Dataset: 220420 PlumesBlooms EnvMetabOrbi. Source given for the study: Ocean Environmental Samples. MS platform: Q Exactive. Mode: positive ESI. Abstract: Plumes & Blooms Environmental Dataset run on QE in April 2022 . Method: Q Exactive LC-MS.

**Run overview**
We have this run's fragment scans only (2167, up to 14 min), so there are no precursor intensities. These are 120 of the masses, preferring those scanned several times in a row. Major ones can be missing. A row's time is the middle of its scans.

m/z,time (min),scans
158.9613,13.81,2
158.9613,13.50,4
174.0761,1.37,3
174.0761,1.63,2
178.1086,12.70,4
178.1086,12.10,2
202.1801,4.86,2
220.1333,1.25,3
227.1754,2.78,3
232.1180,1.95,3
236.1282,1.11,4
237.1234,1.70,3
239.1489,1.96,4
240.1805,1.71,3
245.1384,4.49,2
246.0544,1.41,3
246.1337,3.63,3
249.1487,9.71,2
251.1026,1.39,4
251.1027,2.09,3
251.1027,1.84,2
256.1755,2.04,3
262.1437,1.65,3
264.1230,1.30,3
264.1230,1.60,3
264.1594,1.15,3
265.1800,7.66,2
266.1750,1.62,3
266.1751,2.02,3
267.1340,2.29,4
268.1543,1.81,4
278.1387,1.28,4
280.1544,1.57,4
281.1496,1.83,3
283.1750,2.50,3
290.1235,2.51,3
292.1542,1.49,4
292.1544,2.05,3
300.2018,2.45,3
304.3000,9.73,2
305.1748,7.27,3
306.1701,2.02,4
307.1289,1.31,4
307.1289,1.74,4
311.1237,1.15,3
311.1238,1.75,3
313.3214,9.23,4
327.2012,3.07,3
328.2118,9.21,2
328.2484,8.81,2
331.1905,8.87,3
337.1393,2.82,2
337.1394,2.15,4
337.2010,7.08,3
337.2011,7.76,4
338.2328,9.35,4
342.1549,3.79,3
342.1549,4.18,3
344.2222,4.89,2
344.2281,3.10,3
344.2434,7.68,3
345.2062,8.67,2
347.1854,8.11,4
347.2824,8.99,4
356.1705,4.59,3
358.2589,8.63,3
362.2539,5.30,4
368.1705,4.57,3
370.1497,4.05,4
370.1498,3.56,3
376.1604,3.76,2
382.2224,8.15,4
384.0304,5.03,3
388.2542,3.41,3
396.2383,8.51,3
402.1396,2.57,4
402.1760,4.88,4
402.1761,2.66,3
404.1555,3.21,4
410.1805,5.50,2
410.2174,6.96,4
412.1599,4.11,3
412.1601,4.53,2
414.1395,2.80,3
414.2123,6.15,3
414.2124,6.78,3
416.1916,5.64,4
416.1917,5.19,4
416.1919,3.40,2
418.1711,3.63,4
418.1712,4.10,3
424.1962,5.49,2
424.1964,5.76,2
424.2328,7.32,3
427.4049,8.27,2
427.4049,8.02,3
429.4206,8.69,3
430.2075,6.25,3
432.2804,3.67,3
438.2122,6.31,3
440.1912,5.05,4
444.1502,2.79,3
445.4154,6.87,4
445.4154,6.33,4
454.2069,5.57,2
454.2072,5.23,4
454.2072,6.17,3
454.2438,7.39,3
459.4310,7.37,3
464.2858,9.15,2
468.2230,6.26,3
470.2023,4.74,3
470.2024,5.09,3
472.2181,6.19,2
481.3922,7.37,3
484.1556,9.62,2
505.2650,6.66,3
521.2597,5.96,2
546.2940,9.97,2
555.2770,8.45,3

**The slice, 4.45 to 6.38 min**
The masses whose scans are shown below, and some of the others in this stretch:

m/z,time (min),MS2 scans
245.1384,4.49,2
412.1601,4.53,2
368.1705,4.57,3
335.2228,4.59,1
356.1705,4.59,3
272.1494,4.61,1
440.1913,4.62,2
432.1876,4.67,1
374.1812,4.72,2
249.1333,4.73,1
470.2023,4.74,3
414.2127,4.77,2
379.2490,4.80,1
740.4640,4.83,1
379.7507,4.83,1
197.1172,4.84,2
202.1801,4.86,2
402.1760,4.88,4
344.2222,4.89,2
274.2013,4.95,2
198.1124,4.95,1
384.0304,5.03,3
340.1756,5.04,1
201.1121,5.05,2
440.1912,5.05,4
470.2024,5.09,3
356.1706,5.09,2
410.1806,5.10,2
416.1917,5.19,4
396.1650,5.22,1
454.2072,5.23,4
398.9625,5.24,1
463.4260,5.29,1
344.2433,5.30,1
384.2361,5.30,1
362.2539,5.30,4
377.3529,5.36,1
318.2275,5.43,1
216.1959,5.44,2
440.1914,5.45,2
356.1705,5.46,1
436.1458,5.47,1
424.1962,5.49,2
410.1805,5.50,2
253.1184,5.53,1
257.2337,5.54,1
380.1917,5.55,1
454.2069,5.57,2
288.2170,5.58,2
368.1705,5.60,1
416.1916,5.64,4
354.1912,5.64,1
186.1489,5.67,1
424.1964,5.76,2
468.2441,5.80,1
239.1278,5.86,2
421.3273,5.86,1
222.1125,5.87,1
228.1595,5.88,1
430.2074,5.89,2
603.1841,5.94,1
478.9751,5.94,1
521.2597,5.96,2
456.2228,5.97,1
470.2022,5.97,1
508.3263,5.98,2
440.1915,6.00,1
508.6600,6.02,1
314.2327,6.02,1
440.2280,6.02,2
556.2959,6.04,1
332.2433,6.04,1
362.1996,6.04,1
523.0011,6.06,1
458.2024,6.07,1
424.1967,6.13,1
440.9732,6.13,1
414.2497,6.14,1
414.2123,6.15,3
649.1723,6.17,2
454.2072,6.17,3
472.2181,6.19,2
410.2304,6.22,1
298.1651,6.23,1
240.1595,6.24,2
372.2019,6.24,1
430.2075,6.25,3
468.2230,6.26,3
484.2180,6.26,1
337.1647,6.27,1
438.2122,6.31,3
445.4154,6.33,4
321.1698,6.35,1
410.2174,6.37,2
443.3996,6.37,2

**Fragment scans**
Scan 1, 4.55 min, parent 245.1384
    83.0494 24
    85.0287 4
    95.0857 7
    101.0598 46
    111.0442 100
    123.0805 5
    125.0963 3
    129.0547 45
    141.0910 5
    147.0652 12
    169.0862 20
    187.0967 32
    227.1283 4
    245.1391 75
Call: Composition C12H21O5+; not identified further. (p = 0.99).
Peak formulas, by exact mass: 83.0494 C5H7O+; 95.0857 C7H11+; 101.0598 C5H9O2+; 111.0442 C6H7O2+; 123.0805 C8H11O+; 129.0547 C6H9O3+; 141.0910 C8H13O2+; 147.0652 C6H11O4+ (loss of C6H10O); 169.0862 C9H13O3+ (loss of C3H8O2); 187.0967 C9H15O4+ (loss of C3H6O); 227.1283 C12H19O4+ (loss of H2O); 245.1391 precursor

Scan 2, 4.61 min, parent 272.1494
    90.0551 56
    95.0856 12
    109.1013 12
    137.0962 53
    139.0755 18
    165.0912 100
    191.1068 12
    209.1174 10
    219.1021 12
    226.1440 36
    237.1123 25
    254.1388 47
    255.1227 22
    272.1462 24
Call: Composition C13H22NO5+; not identified further. (p = 1.00). Class: Carboxylic acids and derivatives.
Peak formulas, by exact mass: 90.0551 C3H8NO2+; 95.0856 C7H11+; 109.1013 C8H13+; 137.0962 C9H13O+; 139.0755 C8H11O2+; 165.0912 C10H13O2+; 191.1068 C12H15O2+; 209.1174 C12H17O3+ (loss of CH5NO2); 219.1021 C13H15O3+ (loss of 2 H2O + NH3); 226.1440 C12H20NO3+ (loss of CH2O2); 237.1123 C13H17O4+ (loss of H2O + NH3); 254.1388 C13H20NO4+ (loss of H2O); 255.1227 C13H19O5+ (loss of NH3); 272.1462 precursor

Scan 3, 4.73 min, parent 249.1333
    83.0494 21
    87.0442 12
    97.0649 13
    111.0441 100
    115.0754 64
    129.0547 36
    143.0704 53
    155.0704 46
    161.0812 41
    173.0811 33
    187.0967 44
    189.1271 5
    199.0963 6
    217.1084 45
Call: C11H21O6+; most likely C11H20O6 as [M+H]+. No structure assigned. (p = 0.98).
Structure candidates for C11H20O6 [M+H]+, most likely first: 6-O-[2-(2-hydroxyethoxy)ethyl] 1-O-methyl hexanedioate, COC(=O)CCCCC(=O)OCCOCCO (in silico) 0.13; O=C(O)CCCCCC(=O)OCCOCCO (in silico) 0.04; something else 0.83
Peak formulas, by exact mass: 83.0494 C5H7O+; 87.0442 C4H7O2+; 97.0649 C6H9O+; 111.0441 C6H7O2+; 115.0754 C6H11O2+; 129.0547 C6H9O3+; 143.0704 C7H11O3+; 155.0704 C8H11O3+; 161.0812 C7H13O4+ (loss of C4H8O2); 173.0811 C8H13O4+ (loss of C3H8O2); 187.0967 C9H15O4+ (loss of C2H6O2); 199.0963 C10H15O4+

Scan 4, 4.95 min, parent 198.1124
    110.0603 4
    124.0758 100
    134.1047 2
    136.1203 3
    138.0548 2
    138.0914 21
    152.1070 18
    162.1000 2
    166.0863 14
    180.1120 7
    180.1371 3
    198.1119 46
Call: C10H16NO3+; most likely C10H15NO3 as [M+H]+. No structure assigned. (p = 0.72).
Peak formulas, by exact mass: 124.0758 C7H10NO+ (loss of C3H6O2); 138.0914 C8H12NO+ (loss of C2H4O2); 152.1070 C9H14NO+ (loss of CH2O2); 166.0863 C9H12NO2+ (loss of CH4O); 198.1119 precursor

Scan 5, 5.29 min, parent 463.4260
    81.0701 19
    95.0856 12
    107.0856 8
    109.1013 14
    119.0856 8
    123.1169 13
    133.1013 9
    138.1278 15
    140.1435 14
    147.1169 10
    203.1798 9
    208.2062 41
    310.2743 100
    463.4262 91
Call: Ranked ion formulas (unconfirmed): C29H55N2O2+, score 0.79. If C29H55N2O2+: assigned product ions: 310.2743 C19H36NO2+, 208.2062 C14H26N+, 203.1798 C15H23+, 147.1169 C11H15+, 140.1435 C9H18N+, 138.1278 C9H16N+, 133.1013 C10H13+, 123.1169 C9H15+, 119.0856 C9H11+, 109.1013 C8H13+, 107.0856 C8H11+, 95.0856 C7H11+, 81.0701 C6H9+.

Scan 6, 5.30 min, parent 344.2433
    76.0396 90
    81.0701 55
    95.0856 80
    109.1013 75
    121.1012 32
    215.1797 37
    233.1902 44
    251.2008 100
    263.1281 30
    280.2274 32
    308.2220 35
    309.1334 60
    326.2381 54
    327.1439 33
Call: C18H34NO5+; most likely C18H33NO5 as [M+H]+. No structure assigned. (p = 0.88).
Structure candidates for C18H33NO5 [M+H]+, most likely first: O=C(O)CNC(=O)CCCCCCCCC(=O)CCCCCCO (in silico) 0.12; 16-(carboxymethylamino)-16-oxohexadecanoic acid, O=C(O)CCCCCCCCCCCCCCC(=O)NCC(=O)O (in silico) 0.03; something else 0.85
Peak formulas, by exact mass: 76.0396 C2H6NO2+; 81.0701 C6H9+; 95.0856 C7H11+; 109.1013 C8H13+; 121.1012 C9H13+; 215.1797 C16H23+; 233.1902 C16H25O+; 251.2008 C16H27O2+ (loss of C2H7NO3); 280.2274 C17H30NO2+ (loss of CH2O2 + H2O); 308.2220 C18H30NO3+ (loss of 2 H2O)

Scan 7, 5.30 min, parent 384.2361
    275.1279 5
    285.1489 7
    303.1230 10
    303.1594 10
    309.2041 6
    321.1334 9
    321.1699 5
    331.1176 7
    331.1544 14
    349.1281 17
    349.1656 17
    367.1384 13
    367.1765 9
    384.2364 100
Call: Losses from the precursor: C2H5NO2 to 309.2041.

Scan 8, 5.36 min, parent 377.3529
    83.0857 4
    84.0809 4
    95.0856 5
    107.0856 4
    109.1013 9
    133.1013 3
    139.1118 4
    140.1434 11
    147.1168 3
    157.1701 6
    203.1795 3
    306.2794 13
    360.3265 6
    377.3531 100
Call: Best ion formula, uncertain: C24H45N2O+. (p = 0.79).
Peak formulas, by exact mass: 83.0857 C6H11+; 84.0809 C5H10N+; 95.0856 C7H11+; 107.0856 C8H11+; 109.1013 C8H13+; 133.1013 C10H13+; 139.1118 C9H15O+; 140.1434 C9H18N+; 147.1168 C11H15+; 157.1701 C9H21N2+; 203.1795 C15H23+; 306.2794 C20H36NO+ (loss of C4H9N); 360.3265 C24H42NO+ (loss of NH3); 377.3531 precursor

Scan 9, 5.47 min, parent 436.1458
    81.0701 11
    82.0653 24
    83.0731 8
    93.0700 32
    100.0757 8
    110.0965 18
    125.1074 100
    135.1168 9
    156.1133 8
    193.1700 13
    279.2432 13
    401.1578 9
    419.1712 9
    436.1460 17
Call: Small ions: 156.1133 C7H14N3O+, 135.1168 C10H15+, 125.1074 C7H13N2+, 110.0965 C7H12N+, 100.0757 C5H10NO+, 93.0700 C7H9+, 82.0653 C5H8N+, 81.0701 C6H9+. Ranked ion formulas (unconfirmed): C18H22N5O8+, score 0.09.

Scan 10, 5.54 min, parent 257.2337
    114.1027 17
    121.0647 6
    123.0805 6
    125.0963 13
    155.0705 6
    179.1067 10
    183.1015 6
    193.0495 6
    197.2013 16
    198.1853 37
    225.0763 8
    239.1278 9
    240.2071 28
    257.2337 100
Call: Best ion formula, uncertain: C13H29N4O+. (p = 0.57).
Structure candidates for C13H28N4O [M+H]+, most likely first: CCCCCCCC(=O)NCCCCNC(=N)N (in silico) 0.11; something else 0.89
Peak formulas, by exact mass: 114.1027 C5H12N3+; 121.0647 C8H9O+; 123.0805 C8H11O+; 125.0963 C8H13O+; 197.2013 C12H25N2+ (loss of CH4N2O); 198.1853 C12H24NO+ (loss of CH5N3); 240.2071 C13H26N3O+ (loss of NH3); 257.2337 precursor

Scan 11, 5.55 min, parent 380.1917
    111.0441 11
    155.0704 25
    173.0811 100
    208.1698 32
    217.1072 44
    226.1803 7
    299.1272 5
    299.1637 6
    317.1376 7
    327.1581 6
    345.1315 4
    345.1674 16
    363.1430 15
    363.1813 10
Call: Ranked ion formulas (unconfirmed): C16H30NO9+, score 0.53. The first would be C16H26O9 as [M+NH4]+. If C16H30NO9+: fragment formulas: 226.1803 C13H24NO2+, 217.1072 C10H17O5+, 208.1698 C13H22NO+, 173.0811 C8H13O4+, 155.0704 C8H11O3+, 111.0441 C6H7O2+.

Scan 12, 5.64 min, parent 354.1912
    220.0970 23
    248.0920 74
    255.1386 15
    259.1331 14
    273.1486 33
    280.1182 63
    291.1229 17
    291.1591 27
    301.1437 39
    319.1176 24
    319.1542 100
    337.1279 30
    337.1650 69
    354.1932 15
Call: Composition C18H28NO6+; not identified further. (p = 1.00).
Peak formulas, by exact mass: 220.0970 C12H14NO3+; 255.1386 C17H19O2+; 259.1331 C16H19O3+; 273.1486 C17H21O3+; 280.1182 C14H18NO5+ (loss of C4H10O); 291.1229 C16H19O5+; 291.1591 C17H23O4+ (loss of CH5NO2); 301.1437 C18H21O4+ (loss of 2 H2O + NH3); 319.1542 C18H23O5+ (loss of H2O + NH3); 337.1650 C18H25O6+ (loss of NH3); 354.1932 precursor

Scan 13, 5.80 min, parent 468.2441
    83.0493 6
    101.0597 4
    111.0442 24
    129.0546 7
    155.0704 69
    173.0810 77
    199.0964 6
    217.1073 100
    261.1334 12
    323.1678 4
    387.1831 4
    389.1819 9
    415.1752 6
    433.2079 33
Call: C20H38NO11+; most likely C20H34O11 as [M+NH4]+. No structure assigned. (p = 0.95).
Structure candidates for C20H34O11 [M+NH4]+, most likely first: O=C(O)CCCCC(=O)OCCOCCOCCOCCOC(=O)CCCCC(=O)O 0.07; O=C(CCCCC(=O)OCCOCCOC(=O)CCCCC(=O)OCCO)OCCO (in silico) 0.05; something else 0.88
Peak formulas, by exact mass: 83.0493 C5H7O+; 101.0597 C5H9O2+; 111.0442 C6H7O2+; 129.0546 C6H9O3+; 155.0704 C8H11O3+; 173.0810 C8H13O4+; 199.0964 C10H15O4+; 217.1073 C10H17O5+; 261.1334 C12H21O6+; 389.1819 C18H29O9+; 433.2079 C20H33O10+ (loss of H2O + NH3)

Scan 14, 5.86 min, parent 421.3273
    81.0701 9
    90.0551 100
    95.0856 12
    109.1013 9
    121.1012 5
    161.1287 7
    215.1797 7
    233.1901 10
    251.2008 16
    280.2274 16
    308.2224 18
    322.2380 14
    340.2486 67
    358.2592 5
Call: Small ions: 161.1287 C7H17N2O2+, 109.1013 C8H13+, 95.0856 C7H11+, 90.0551 C3H8NO2+, 81.0701 C6H9+. Ranked ion formulas (unconfirmed): C21H45N2O6+, score 0.38.

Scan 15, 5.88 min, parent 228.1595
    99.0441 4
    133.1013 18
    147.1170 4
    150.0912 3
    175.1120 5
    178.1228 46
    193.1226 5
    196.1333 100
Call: Composition C12H22NO3+; not identified further. (p = 1.00).
Peak formulas, by exact mass: 99.0441 C5H7O2+; 133.1013 C10H13+; 175.1120 C12H15O+ (loss of 2 H2O + NH3); 178.1228 C11H16NO+; 193.1226 C12H17O2+ (loss of H2O + NH3); 196.1333 C11H18NO2+ (loss of CH4O)

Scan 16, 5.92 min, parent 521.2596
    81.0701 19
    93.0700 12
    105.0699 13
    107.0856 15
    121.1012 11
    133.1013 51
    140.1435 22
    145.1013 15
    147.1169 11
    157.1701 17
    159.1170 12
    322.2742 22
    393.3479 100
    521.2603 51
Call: Small ions: 159.1170 C12H15+, 157.1701 C9H21N2+, 147.1169 C11H15+, 145.1013 C11H13+, 140.1435 C9H18N+, 133.1013 C10H13+, 121.1012 C9H13+, 107.0856 C8H11+, 105.0699 C8H9+, 93.0700 C7H9+, 81.0701 C6H9+.

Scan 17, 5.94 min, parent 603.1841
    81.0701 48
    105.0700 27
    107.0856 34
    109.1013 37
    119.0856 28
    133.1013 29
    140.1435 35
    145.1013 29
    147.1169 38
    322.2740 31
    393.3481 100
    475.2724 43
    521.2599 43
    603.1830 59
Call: Small ions: 147.1169 C11H15+, 145.1013 C11H13+, 140.1435 C9H18N+, 133.1013 C10H13+, 119.0856 C9H11+, 109.1013 C8H13+, 107.0856 C8H11+, 105.0700 C8H9+, 81.0701 C6H9+.

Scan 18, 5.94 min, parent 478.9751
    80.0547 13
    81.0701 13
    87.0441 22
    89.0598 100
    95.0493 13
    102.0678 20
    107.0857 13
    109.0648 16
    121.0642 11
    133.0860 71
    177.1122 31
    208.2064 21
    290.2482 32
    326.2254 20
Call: Small ions: 133.0860 C6H13O3+, 109.0648 C7H9O+, 107.0857 C8H11+, 95.0493 C6H7O+, 89.0598 C4H9O2+, 87.0441 C4H7O2+, 81.0701 C6H9+.

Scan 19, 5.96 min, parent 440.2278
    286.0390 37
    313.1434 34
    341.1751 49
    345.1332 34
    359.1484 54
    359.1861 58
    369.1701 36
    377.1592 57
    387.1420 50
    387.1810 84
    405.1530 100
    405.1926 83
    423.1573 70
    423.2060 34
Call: Composition C22H34NO8+; not identified further. (p = 0.99).
Peak formulas, by exact mass: 313.1434 C19H21O4+; 341.1751 C21H25O4+; 345.1332 C19H21O6+; 359.1484 C20H23O6+; 359.1861 C21H27O5+; 369.1701 C22H25O5+; 377.1592 C20H25O7+; 387.1810 C22H27O6+ (loss of 2 H2O + NH3)

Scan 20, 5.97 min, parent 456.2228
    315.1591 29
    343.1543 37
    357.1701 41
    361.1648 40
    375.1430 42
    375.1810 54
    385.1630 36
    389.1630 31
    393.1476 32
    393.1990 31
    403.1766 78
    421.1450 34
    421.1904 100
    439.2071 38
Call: Composition C22H34NO9+; not identified further. (p = 1.00).
Peak formulas, by exact mass: 315.1591 C19H23O4+; 343.1543 C20H23O5+; 357.1701 C21H25O5+; 361.1648 C20H25O6+; 375.1430 C20H23O7+; 375.1810 C21H27O6+

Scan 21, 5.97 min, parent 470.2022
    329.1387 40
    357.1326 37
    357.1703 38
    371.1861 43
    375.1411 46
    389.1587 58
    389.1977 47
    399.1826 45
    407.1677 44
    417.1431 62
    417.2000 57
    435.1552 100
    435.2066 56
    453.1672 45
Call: Composition C22H32NO10+; not identified further. (p = 1.00).
Peak formulas, by exact mass: 329.1387 C19H21O5+; 357.1326 C20H21O6+; 357.1703 C21H25O5+; 389.1587 C21H25O7+; 417.2000 C19H31NO9+•

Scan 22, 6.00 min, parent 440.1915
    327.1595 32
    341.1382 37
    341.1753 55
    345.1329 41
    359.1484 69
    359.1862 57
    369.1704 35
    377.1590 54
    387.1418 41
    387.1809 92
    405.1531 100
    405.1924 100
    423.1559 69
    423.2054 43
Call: C21H30NO9+; most likely C21H26O9 as [M+NH4]+. No structure assigned.

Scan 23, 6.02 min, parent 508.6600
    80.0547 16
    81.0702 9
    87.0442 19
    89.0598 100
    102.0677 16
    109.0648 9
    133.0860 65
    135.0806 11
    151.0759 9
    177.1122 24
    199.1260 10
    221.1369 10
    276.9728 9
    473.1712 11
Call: Small ions: 151.0759 C9H11O2+, 135.0806 C9H11O+, 133.0860 C6H13O3+, 109.0648 C7H9O+, 89.0598 C4H9O2+, 87.0442 C4H7O2+, 81.0702 C6H9+.

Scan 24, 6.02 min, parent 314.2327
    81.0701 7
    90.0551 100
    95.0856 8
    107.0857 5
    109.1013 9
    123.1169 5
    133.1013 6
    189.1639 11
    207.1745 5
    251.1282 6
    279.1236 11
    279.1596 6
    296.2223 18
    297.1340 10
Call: Composition C17H32NO4+; not identified further. (p = 1.00).
Peak formulas, by exact mass: 81.0701 C6H9+; 90.0551 C3H8NO2+; 95.0856 C7H11+; 107.0857 C8H11+; 109.1013 C8H13+; 123.1169 C9H15+; 133.1013 C10H13+; 189.1639 C14H21+; 207.1745 C14H23O+; 296.2223 C17H30NO3+ (loss of H2O)

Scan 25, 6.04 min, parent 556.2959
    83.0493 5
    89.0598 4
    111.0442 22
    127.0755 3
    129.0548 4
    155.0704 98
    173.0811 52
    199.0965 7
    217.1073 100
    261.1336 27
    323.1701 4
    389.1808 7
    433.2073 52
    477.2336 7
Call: C24H46NO13+; most likely C24H42O13 as [M+NH4]+. No structure assigned. (p = 0.97).
Structure candidates for C24H42O13 [M+NH4]+, most likely first: O=C(CCCCC(=O)OCCOCCOC(=O)CCCCC(=O)OCCOCCO)OCCOCCO (in silico) 0.18; something else 0.82
Peak formulas, by exact mass: 83.0493 C5H7O+; 111.0442 C6H7O2+; 129.0548 C6H9O3+; 155.0704 C8H11O3+; 173.0811 C8H13O4+; 199.0965 C10H15O4+; 217.1073 C10H17O5+; 261.1336 C12H21O6+; 477.2336 C22H37O11+

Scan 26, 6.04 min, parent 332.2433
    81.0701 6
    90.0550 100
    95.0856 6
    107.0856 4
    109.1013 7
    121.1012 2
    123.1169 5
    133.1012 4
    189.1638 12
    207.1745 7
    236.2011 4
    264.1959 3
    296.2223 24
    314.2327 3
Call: C17H34NO5+; most likely C17H33NO5 as [M+H]+. No structure assigned. (p = 0.87).
Peak formulas, by exact mass: 81.0701 C6H9+; 90.0550 C3H8NO2+; 95.0856 C7H11+; 109.1013 C8H13+; 123.1169 C9H15+; 133.1012 C10H13+; 189.1638 C14H21+; 207.1745 C14H23O+; 236.2011 C15H26NO+; 296.2223 C17H30NO3+ (loss of 2 H2O)

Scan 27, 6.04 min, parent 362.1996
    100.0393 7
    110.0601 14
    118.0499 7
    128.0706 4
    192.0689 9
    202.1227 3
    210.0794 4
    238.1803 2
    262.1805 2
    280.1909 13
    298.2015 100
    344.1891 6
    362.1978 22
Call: Formula C17H31NO5S ([M+H]+), rings plus double bonds: 3. No structure assigned.
Peak formulas, by exact mass: 100.0393 C4H6NO2+; 110.0601 C6H8NO+; 118.0499 C4H8NO3+; 128.0706 C6H10NO2+; 192.0689 C7H14NO3S+; 280.1909 C16H26NO3+; 298.2015 C16H28NO4+ (loss of CH4OS); 344.1891 C17H30NO4S+ (loss of H2O); 362.1978 precursor

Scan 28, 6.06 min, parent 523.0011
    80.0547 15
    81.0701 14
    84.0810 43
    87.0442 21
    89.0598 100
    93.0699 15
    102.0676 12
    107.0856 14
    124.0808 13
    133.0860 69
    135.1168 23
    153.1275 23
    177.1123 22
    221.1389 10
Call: Small ions: 153.1275 C10H17O+, 135.1168 C10H15+, 133.0860 C6H13O3+, 107.0856 C8H11+, 93.0699 C7H9+, 89.0598 C4H9O2+, 87.0442 C4H7O2+, 84.0810 C5H10N+, 81.0701 C6H9+.

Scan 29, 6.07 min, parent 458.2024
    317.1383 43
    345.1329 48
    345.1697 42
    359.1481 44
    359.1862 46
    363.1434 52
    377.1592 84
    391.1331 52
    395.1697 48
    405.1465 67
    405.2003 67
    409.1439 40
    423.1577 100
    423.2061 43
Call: Composition C21H32NO10+; not identified further. (p = 1.00).
Peak formulas, by exact mass: 317.1383 C18H21O5+; 345.1329 C19H21O6+; 345.1697 C20H25O5+; 359.1481 C20H23O6+; 363.1434 C19H23O7+; 377.1592 C20H25O7+; 395.1697 C20H27O8+ (loss of CH5NO2); 405.2003 C18H31NO9+•

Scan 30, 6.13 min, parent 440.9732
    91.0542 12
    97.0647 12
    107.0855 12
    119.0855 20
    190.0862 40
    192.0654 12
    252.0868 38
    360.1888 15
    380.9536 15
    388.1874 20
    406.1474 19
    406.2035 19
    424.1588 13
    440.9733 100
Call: Small ions: 119.0855 C9H11+, 107.0855 C8H11+, 97.0647 C6H9O+, 91.0542 C7H7+.

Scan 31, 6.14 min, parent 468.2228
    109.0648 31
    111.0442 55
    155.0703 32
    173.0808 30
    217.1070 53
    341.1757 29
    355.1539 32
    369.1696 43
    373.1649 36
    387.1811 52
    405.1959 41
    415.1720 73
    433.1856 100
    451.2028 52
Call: C23H34NO9+; most likely C23H30O9 as [M+NH4]+. No structure assigned. (p = 0.90).
Peak formulas, by exact mass: 109.0648 C7H9O+; 111.0442 C6H7O2+; 155.0703 C8H11O3+; 173.0808 C8H13O4+; 217.1070 C10H17O5+; 341.1757 C21H25O4+; 355.1539 C21H23O5+; 369.1696 C22H25O5+; 373.1649 C21H25O6+; 387.1811 C22H27O6+; 433.1856 C23H29O8+ (loss of H2O + NH3)

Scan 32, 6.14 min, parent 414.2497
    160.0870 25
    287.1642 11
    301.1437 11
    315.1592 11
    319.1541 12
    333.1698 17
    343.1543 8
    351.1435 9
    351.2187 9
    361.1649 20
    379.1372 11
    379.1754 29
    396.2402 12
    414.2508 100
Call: Losses from the precursor: H2O to 396.2402. Small ions: 160.0870 C9H10N3+.

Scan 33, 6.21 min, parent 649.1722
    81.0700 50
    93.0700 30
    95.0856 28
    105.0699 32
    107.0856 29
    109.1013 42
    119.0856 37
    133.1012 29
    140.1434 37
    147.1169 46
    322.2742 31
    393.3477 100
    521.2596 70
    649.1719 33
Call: Small ions: 147.1169 C11H15+, 140.1434 C9H18N+, 133.1012 C10H13+, 119.0856 C9H11+, 109.1013 C8H13+, 107.0856 C8H11+, 105.0699 C8H9+, 95.0856 C7H11+, 93.0700 C7H9+, 81.0700 C6H9+.

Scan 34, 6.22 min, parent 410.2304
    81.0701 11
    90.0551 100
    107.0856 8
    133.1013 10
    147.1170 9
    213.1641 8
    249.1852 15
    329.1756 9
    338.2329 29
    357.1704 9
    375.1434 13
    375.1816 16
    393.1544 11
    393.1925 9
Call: Ranked ion formulas (unconfirmed): C18H37NO7P+, score 0.82. The first would be C18H36NO7P as [M+H]+. If C18H37NO7P+: assigned product ions: 249.1852 C16H25O2+, 213.1641 C16H21+, 147.1170 C11H15+, 133.1013 C10H13+, 107.0856 C8H11+, 90.0551 C3H8NO2+, 81.0701 C6H9+.

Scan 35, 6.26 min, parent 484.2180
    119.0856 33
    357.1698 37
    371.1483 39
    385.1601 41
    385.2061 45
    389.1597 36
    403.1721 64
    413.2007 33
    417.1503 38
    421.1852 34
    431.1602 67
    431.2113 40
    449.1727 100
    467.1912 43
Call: C23H34NO10+; most likely C23H30O10 as [M+NH4]+. No structure assigned. This scan alone may not settle the call. (p = 0.91).
Peak formulas, by exact mass: 119.0856 C9H11+; 357.1698 C21H25O5+; 371.1483 C21H23O6+; 389.1597 C21H25O7+; 421.1852 C22H29O8+ (loss of CH5NO2); 467.1912 C23H31O10+ (loss of NH3)

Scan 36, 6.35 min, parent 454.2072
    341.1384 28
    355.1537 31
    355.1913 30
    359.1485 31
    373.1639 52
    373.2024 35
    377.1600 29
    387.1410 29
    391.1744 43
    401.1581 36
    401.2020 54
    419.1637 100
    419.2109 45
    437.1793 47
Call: C22H32NO9+; most likely C22H28O9 as [M+NH4]+. No structure assigned. (p = 0.97).
Peak formulas, by exact mass: 341.1384 C20H21O5+; 355.1537 C21H23O5+; 359.1485 C20H23O6+; 373.1639 C21H25O6+; 377.1600 C20H25O7+ (loss of C2H7NO2); 391.1744 C21H27O7+ (loss of CH5NO2)

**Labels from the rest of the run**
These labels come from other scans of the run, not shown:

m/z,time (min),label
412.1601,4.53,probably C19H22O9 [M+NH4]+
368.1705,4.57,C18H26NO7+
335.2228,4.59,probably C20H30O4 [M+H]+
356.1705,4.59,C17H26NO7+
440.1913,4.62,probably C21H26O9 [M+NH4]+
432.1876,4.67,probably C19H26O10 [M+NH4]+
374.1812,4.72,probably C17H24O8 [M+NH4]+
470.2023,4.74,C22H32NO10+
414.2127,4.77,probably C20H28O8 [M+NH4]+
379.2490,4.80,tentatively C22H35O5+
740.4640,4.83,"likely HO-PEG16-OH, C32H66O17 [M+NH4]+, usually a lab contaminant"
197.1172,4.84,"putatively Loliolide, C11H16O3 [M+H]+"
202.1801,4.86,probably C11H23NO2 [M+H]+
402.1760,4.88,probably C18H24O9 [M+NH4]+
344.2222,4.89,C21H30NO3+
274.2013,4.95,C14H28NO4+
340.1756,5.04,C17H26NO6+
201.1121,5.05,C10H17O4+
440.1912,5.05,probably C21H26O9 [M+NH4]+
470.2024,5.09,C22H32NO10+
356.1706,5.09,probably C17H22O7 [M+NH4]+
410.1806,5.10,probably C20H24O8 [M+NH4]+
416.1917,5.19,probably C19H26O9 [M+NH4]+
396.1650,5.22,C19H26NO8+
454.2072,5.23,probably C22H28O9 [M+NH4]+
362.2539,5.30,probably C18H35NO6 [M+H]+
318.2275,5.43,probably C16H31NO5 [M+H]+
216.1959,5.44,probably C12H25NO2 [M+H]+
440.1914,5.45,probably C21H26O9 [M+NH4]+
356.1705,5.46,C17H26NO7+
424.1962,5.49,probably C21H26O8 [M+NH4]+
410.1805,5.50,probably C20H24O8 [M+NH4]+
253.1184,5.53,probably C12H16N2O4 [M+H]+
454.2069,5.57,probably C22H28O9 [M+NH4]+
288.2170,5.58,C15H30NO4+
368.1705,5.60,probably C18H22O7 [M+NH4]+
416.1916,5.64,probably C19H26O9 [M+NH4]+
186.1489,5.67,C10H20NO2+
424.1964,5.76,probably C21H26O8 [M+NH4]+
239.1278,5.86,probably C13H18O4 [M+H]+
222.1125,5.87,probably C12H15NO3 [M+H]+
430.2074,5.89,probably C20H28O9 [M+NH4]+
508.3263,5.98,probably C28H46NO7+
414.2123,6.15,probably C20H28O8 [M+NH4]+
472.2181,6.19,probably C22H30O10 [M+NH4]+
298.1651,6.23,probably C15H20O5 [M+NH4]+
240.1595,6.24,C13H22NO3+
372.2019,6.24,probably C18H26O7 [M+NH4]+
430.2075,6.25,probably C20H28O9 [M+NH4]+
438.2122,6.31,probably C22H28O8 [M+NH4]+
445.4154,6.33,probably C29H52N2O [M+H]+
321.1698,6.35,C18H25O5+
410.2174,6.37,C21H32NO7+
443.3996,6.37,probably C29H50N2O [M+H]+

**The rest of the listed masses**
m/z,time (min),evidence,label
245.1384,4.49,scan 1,C12H21O5+
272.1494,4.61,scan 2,C13H22NO5+
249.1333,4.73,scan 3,probably C11H20O6 [M+H]+
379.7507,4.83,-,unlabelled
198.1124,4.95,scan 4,probably C10H15NO3 [M+H]+
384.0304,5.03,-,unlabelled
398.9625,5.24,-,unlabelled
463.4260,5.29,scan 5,unlabelled
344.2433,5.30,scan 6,probably C18H33NO5 [M+H]+
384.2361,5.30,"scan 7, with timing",probably [M+Na]+ of the molecule that gives 362.2539 (C18H35NO6)
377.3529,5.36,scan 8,tentatively C24H45N2O+
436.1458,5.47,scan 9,unlabelled
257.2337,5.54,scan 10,tentatively C13H29N4O+
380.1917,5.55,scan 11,unlabelled
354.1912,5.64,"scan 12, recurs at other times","C18H28NO6+ (perhaps background, or a peak's tail)"
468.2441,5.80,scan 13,probably C20H34O11 [M+NH4]+
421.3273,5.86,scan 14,unlabelled
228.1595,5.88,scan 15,C12H22NO3+
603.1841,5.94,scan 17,unlabelled
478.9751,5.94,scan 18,unlabelled
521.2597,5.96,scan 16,unlabelled
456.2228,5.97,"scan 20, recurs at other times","C22H34NO9+ (perhaps background, or a peak's tail)"
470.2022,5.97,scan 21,C22H32NO10+
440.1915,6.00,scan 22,probably C21H26O9 [M+NH4]+
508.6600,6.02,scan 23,unlabelled
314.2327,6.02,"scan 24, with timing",probably [M+H-H2O]+ of the molecule that gives 332.2433 (C17H33NO5)
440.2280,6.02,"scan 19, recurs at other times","C22H34NO8+ (perhaps background, or a peak's tail)"
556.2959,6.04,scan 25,probably C24H42O13 [M+NH4]+
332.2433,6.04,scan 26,probably C17H33NO5 [M+H]+
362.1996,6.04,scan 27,probably C17H31NO5S [M+H]+
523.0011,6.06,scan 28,unlabelled
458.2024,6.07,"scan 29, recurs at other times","C21H32NO10+ (perhaps background, or a peak's tail)"
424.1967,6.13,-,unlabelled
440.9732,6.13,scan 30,unlabelled
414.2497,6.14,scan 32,unlabelled
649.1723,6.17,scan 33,unlabelled
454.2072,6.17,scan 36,probably C22H28O9 [M+NH4]+
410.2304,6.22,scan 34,unlabelled
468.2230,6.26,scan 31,probably C23H30O9 [M+NH4]+
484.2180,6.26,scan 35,probably C23H30O10 [M+NH4]+
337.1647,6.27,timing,probably [M+H-H2O]+ of the molecule that gives 372.2019 (C18H26O7)

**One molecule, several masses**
- At 5.30 min, 2 masses probably come from one molecule, C18H35NO6: 362.2539 [M+H]+ and 384.2361 [M+Na]+.
- At 6.04 min, 2 masses probably come from one molecule, C17H33NO5: 332.2433 [M+H]+ and 314.2327 [M+H-H2O]+.
- At 6.24 min, 2 masses probably come from one molecule, C18H26O7: 372.2019 [M+NH4]+ and 337.1647 [M+H-H2O]+.